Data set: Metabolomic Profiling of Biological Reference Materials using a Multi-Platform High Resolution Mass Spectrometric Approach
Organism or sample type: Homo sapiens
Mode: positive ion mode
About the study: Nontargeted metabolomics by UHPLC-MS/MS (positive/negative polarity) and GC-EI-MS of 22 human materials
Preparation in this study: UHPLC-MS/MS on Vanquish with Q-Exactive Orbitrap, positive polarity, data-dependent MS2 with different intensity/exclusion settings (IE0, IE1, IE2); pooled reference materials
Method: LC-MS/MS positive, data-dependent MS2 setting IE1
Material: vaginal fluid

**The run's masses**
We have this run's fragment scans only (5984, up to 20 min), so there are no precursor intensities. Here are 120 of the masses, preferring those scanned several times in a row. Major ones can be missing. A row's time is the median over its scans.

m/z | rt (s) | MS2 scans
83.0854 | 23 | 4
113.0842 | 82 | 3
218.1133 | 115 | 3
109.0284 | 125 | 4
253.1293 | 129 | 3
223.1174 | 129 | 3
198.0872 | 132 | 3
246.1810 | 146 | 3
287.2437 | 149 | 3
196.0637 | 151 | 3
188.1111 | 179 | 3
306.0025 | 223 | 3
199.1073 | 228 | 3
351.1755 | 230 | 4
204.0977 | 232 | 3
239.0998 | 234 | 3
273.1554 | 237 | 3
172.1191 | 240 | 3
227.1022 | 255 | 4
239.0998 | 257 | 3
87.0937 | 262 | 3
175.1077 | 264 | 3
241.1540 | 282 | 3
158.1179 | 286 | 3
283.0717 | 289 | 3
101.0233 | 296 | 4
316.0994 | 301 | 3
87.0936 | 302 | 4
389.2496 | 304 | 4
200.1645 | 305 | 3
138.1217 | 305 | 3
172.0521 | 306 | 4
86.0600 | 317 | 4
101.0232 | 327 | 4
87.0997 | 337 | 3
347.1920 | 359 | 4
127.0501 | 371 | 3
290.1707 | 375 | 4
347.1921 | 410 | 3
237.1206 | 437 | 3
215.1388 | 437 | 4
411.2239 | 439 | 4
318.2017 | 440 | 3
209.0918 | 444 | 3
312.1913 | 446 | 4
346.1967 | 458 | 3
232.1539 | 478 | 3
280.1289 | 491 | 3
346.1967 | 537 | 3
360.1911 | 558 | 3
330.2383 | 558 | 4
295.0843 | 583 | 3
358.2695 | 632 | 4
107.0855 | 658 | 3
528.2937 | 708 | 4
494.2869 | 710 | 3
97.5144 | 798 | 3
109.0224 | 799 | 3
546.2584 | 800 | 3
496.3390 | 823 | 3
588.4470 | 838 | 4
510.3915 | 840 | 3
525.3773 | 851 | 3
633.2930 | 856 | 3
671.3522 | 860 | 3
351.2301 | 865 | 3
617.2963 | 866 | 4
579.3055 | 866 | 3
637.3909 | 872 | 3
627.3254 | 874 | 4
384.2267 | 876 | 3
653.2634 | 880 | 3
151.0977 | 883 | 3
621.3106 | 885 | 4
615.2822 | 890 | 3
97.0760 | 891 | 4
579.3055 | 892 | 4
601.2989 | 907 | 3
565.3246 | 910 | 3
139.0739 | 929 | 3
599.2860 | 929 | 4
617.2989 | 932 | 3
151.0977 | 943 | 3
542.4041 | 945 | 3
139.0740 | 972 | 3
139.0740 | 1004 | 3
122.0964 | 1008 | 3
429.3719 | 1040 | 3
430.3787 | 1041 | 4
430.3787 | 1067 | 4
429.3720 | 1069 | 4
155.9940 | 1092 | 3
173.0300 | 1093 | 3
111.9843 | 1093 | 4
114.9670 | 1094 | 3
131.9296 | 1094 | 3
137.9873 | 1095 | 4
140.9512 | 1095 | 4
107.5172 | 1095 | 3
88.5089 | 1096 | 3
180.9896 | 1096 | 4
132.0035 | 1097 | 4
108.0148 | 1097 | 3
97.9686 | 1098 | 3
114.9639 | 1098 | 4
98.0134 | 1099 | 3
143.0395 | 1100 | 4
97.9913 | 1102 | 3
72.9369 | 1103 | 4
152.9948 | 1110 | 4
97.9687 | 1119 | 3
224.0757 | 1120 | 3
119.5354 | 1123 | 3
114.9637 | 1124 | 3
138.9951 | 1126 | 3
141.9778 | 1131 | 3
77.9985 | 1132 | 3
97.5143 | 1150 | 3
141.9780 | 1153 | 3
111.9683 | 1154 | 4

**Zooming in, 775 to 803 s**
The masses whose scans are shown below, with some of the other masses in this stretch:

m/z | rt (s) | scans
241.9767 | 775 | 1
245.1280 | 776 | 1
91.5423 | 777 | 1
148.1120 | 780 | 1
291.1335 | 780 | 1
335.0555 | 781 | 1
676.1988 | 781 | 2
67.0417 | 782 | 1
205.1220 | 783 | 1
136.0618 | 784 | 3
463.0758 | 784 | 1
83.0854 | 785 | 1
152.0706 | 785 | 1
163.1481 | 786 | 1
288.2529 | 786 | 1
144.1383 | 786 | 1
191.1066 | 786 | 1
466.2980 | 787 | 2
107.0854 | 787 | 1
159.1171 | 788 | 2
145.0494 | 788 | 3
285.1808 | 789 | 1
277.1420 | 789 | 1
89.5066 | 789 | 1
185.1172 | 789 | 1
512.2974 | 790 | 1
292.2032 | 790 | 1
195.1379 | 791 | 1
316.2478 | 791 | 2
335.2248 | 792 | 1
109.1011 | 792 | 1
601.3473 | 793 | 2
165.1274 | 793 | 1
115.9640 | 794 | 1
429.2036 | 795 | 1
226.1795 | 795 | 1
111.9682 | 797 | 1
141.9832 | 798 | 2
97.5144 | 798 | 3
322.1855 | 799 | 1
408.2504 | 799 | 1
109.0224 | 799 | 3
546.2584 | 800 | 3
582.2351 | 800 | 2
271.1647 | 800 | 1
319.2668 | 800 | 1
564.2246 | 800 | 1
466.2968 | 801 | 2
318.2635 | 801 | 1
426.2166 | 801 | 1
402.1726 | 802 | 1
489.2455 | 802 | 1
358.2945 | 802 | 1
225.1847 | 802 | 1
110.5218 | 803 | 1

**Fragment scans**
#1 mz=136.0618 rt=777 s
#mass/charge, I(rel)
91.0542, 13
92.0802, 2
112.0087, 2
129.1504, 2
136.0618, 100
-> Ion formula probably C5H6N5+.

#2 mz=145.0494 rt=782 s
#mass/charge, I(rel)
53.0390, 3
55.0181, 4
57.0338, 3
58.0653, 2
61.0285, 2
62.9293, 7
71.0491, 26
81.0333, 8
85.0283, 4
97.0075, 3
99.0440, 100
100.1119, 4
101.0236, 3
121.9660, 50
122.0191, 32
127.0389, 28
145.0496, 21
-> Fragment formulas: 127.0389 C6H7O3+, 99.0440 C5H7O2+. The ion is C6H9O4+. Confidence 1.00.

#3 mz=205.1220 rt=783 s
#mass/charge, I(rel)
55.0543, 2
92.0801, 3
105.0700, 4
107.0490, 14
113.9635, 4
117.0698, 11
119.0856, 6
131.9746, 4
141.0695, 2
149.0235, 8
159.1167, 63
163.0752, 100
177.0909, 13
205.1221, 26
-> Assigned ions: 177.0909 C11H13O2+, 163.0752 C10H11O2+, 159.1167 C12H15+, 119.0856 C9H11+, 117.0698 C9H9+, 107.0490 C7H7O+. The ion is C13H17O2+. Confidence 1.00. Likely class: Phenylpropanoic acids.

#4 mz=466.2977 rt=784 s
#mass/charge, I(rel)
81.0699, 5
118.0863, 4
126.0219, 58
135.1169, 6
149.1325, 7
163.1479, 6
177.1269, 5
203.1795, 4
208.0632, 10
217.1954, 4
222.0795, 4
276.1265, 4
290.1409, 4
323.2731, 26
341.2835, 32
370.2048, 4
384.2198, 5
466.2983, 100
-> Fragment formulas: 341.2835 C24H37O+, 126.0219 C2H8NO3S+. C26H45NO5S, seen as [M+H-H2O]+. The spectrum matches Taurolithocholic acid, CC(CCC(=O)NCCS(=O)(=O)O)C1CCC2C3CCC4CC(O)CCC4(C)C3CCC12C (MSI level 2). Belongs to Lipids and lipid-like molecules > Steroids and steroid derivatives.

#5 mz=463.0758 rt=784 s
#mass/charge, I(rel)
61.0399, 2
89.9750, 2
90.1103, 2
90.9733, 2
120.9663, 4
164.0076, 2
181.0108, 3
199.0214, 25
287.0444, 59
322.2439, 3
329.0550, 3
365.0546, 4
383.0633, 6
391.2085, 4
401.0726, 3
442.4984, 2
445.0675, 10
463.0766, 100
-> Losses from the precursor: C6H8O6 to 287.0444. Tentative formulas, best first: C15H19N4O11S+ 0.20.

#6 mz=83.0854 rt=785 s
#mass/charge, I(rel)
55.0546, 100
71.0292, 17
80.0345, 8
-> The ion is C6H11+. Confidence 1.00.
Candidates for C6H12O [M+H-H2O]+, with the chance of each:
  3-Hexen-1-ol, CCC=CCCO 20%
  1-hexen-3-ol, C=CC(O)CCC 8%
  Cyclohexanol, OC1CCCCC1 6%
  not listed 66%

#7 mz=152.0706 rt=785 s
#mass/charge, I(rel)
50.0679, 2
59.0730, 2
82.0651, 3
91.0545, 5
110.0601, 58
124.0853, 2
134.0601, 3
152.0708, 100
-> Fragments: 134.0601 C8H8NO+, 110.0601 C6H8NO+, 91.0545 C7H7+. The ion is C8H10NO2+. Confidence 1.00.

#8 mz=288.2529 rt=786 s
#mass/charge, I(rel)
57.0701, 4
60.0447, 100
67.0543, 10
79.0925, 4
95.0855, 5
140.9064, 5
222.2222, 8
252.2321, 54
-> Assigned ions: 252.2321 C16H30NO+, 222.2222 C15H28N+, 95.0855 C7H11+, 67.0543 C5H7+, 60.0447 C2H6NO+. Ion C16H34NO3+, likely [M+H]+ of C16H33NO3; structure open. Confidence 0.99.

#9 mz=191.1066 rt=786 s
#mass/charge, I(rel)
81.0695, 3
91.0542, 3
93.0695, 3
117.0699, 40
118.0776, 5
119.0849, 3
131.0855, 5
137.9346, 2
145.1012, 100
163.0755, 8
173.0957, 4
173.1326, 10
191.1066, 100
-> Fragments: 163.0755 C10H11O2+, 145.1012 C11H13+, 117.0699 C9H9+. The ion is C12H15O2+. Confidence 1.00.

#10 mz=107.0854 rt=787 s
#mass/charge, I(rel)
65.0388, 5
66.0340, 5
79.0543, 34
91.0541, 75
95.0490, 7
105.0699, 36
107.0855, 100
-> Peaks explained: 91.0541 C7H7+, 79.0543 C6H7+. The ion is C8H11+. Confidence 1.00.

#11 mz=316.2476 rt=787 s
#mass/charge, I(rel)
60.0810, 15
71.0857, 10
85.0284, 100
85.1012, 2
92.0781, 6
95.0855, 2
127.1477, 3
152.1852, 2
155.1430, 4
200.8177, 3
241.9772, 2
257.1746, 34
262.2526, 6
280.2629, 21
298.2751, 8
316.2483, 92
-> Peaks explained: 257.1746 C14H25O4+, 85.0284 C4H5O2+, 60.0810 C3H10N+. CAR 10:0, C17H33NO4, [M+H]+; acylcarnitine by its class-specific fragments.

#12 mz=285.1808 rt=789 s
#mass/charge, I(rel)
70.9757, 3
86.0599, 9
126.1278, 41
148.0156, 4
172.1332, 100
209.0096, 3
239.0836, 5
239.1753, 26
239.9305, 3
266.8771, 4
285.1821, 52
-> Fragment formulas: 239.1753 C13H23N2O2+, 172.1332 C9H18NO2+, 126.1278 C8H16N+, 86.0599 C4H8NO+. Ion C14H25N2O4+, likely [M+H]+ of C14H24N2O4; structure open. Confidence 0.99. Likely class: Carboxylic acids and derivatives.
Candidates for C14H24N2O4 [M+H]+, with the chance of each:
  CCC1CCC(NC(=O)C2CC(O)CN2)(C(=O)O)CC1 6%
  CCC1CCC(NC(=O)C2COCCN2)(C(=O)O)CC1 3%
  CCC1CCC(NC(=O)C(C)NC(C)=O)(C(=O)O)CC1 3%
  CCC1CCC(NC(=O)C2(N)CCOC2)(C(=O)O)CC1 3%
  not listed 85%

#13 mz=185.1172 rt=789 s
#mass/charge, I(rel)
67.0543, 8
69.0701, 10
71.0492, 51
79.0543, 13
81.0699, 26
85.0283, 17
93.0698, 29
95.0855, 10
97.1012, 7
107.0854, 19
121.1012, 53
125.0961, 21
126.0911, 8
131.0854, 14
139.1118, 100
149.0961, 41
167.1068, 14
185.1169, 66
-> Assigned ions: 149.0961 C10H13O+, 139.1118 C9H15O+, 121.1012 C9H13+, 71.0492 C4H7O+. The ion is C10H17O3+. Confidence 0.99.

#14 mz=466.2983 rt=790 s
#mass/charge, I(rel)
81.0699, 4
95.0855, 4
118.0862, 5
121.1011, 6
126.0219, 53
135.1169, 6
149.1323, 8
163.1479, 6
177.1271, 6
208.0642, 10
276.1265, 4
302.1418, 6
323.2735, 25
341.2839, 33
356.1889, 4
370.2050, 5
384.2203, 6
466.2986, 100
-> Assigned product ions: 341.2839 C24H37O+, 126.0219 C2H8NO3S+. [M+H-H2O]+ of Taurolithocholic acid (C26H45NO5S); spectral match. CC(CCC(=O)NCCS(=O)(=O)O)C1CCC2C3CCC4CC(O)CCC4(C)C3CCC12C. (Lipids and lipid-like molecules > Steroids and steroid derivatives)

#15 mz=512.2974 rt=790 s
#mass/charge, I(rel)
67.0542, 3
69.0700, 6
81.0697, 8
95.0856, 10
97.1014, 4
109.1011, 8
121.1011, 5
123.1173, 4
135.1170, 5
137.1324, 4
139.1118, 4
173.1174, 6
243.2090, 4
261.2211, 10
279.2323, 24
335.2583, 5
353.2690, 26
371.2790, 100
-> Assigned ions: 371.2790 C21H39O5+, 353.2690 C21H37O4+, 279.2323 C18H31O2+, 261.2211 C18H29O+, 109.1011 C8H13+, 95.0856 C7H11+. The ion is C23H47NO9P+. Confidence 0.99. Likely class: Glycerophospholipids.

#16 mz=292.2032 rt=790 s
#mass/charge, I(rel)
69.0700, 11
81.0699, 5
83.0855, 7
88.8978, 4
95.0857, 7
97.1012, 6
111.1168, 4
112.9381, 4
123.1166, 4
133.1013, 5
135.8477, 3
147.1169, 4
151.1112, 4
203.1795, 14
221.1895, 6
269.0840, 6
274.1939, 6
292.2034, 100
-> Losses from the precursor: H2O to 274.1939. Ion formula probably C14H31NO3P+. The call may need more than this one scan. Confidence 0.68.
Candidates for C14H30NO3P [M+H]+, with the chance of each:
  N-[bis[(2-methylpropan-2-yl)oxy]phosphoryl]cyclohexanamine, CC(C)(C)OP(=O)(NC1CCCCC1)OC(C)(C)C 6%
  N-dibutoxyphosphorylcyclohexanamine, CCCCOP(=O)(NC1CCCCC1)OCCCC 5%
  not listed 89%

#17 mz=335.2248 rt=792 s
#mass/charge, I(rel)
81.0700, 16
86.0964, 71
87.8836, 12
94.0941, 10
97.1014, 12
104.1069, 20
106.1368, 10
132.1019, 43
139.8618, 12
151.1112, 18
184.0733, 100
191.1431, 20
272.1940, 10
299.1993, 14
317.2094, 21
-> Small ions: 132.1019 C6H14NO2+, 104.1069 C5H14NO+, 97.1014 C7H13+, 86.0964 C5H12N+, 81.0700 C6H9+. Often a marker: 104.1069 (choline); isomers are possible.

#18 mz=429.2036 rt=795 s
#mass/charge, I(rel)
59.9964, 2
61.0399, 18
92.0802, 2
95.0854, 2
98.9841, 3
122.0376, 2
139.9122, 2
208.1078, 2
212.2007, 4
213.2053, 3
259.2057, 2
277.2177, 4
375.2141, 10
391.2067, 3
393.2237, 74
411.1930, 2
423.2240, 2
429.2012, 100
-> Ion formula probably C23H34KO5+. This ion alone may not settle the call.

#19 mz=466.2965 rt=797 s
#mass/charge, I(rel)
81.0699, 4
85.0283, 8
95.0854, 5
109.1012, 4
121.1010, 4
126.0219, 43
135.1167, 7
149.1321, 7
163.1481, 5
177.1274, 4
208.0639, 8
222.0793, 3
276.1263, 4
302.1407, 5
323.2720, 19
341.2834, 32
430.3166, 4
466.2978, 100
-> Fragments: 341.2834 C24H37O+, 323.2720 C24H35+, 126.0219 C2H8NO3S+. [M+H-H2O]+, C26H45NO5S, CC(CCC(=O)NCCS(=O)(=O)O)C1CCC2C3CCC4CC(O)CCC4(C)C3CCC12C, Taurolithocholic acid [level 2]. Compound class: Lipids and lipid-like molecules > Steroids and steroid derivatives.

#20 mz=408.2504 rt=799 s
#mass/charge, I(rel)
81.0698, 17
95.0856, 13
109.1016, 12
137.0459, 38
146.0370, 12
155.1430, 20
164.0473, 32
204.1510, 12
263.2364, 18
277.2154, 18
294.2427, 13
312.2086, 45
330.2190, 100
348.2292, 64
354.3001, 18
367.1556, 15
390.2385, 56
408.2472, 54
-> Losses from the precursor: C2H4O2 to 348.2292. Small ions: 155.1430 C10H19O+, 137.0459 C5H5N4O+, 109.1016 C8H13+, 95.0856 C7H11+, 81.0698 C6H9+.

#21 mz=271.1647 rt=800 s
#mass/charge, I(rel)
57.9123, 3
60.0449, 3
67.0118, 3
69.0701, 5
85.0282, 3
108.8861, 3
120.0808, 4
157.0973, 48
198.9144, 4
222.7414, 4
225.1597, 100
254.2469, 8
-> Assigned ions: 225.1597 C12H21N2O2+, 157.0973 C7H13N2O2+. The ion is C13H23N2O4+. Confidence 0.97. Likely class: Carboxylic acids and derivatives.

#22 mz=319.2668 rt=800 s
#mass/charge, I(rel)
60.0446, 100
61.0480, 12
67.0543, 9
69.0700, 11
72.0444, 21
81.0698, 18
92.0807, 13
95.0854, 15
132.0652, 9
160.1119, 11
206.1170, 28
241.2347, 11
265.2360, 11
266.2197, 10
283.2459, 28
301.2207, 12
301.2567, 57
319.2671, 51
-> Losses from the precursor: H2O to 301.2567, 2 H2O to 283.2459, 3 H2O to 265.2360. Ion C17H36NO4+, likely [M+H]+ of C17H35NO4; structure open. What was isolated is the M+1 isotope of that ion. Confidence 0.83.

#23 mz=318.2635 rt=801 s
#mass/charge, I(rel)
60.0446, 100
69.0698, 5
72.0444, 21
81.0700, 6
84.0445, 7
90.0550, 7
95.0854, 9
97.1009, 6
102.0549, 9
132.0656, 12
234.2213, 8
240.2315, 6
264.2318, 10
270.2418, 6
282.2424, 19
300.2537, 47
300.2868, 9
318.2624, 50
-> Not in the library, but it fragments like Cer 20:0;O3 offset by -42.0470 = -C3H6. So [M+H]+ of C17H35NO4. The formula is firmer than the structure.

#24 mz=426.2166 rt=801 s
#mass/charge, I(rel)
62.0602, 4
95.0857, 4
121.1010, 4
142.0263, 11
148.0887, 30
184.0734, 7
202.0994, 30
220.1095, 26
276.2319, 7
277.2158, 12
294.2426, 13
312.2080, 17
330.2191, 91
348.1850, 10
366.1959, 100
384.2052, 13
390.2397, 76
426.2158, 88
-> Losses from the precursor: HCl to 390.2397, C2H4O2 to 366.1959.

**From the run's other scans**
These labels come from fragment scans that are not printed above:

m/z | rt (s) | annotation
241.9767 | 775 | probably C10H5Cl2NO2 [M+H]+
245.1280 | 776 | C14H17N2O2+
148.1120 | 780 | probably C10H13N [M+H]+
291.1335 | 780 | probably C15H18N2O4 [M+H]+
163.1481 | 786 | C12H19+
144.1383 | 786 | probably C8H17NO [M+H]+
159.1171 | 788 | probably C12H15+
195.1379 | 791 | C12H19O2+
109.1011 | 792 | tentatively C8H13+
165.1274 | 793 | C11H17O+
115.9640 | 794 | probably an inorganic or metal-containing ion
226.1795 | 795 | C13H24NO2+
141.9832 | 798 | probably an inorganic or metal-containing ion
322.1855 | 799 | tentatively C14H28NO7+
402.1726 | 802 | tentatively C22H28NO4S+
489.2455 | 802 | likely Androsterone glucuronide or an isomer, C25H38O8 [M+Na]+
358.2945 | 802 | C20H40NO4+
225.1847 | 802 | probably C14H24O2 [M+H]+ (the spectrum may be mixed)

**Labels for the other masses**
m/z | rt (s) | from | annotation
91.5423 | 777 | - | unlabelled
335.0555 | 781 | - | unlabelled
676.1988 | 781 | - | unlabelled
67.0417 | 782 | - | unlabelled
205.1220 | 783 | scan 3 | C13H17O2+
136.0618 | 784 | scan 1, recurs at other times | tentatively C5H6N5+ (perhaps background, or a peak's tail)
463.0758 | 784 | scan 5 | unlabelled
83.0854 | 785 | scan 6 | C6H11+
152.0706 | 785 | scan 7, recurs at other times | C8H10NO2+ (perhaps background, or a peak's tail)
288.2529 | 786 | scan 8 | probably C16H33NO3 [M+H]+
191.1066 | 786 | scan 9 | C12H15O2+
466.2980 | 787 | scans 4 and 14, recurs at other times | putatively Taurolithocholic acid, C26H45NO5S [M+H-H2O]+ (perhaps background, or a peak's tail)
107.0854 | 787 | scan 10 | C8H11+
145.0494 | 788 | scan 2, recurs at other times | C6H9O4+ (perhaps background, or a peak's tail)
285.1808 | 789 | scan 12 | probably C14H24N2O4 [M+H]+
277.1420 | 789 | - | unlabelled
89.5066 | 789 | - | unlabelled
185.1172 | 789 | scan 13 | C10H17O3+
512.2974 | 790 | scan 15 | C23H47NO9P+
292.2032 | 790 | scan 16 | tentatively C14H31NO3P+
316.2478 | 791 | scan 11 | CAR 10:0, C17H33NO4 [M+H]+
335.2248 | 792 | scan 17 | unlabelled
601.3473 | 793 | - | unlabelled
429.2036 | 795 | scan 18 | tentatively C23H34KO5+
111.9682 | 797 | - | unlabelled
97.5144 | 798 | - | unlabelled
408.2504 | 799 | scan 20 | unlabelled
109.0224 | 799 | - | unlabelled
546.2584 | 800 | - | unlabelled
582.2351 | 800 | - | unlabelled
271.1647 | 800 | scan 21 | C13H23N2O4+
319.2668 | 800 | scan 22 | perhaps an isotope peak of C17H36NO4+
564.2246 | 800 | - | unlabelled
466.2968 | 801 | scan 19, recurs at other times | putatively Taurolithocholic acid, C26H45NO5S [M+H-H2O]+ (perhaps background, or a peak's tail)
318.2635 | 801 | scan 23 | probably C17H35NO4 [M+H]+
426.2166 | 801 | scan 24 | unlabelled
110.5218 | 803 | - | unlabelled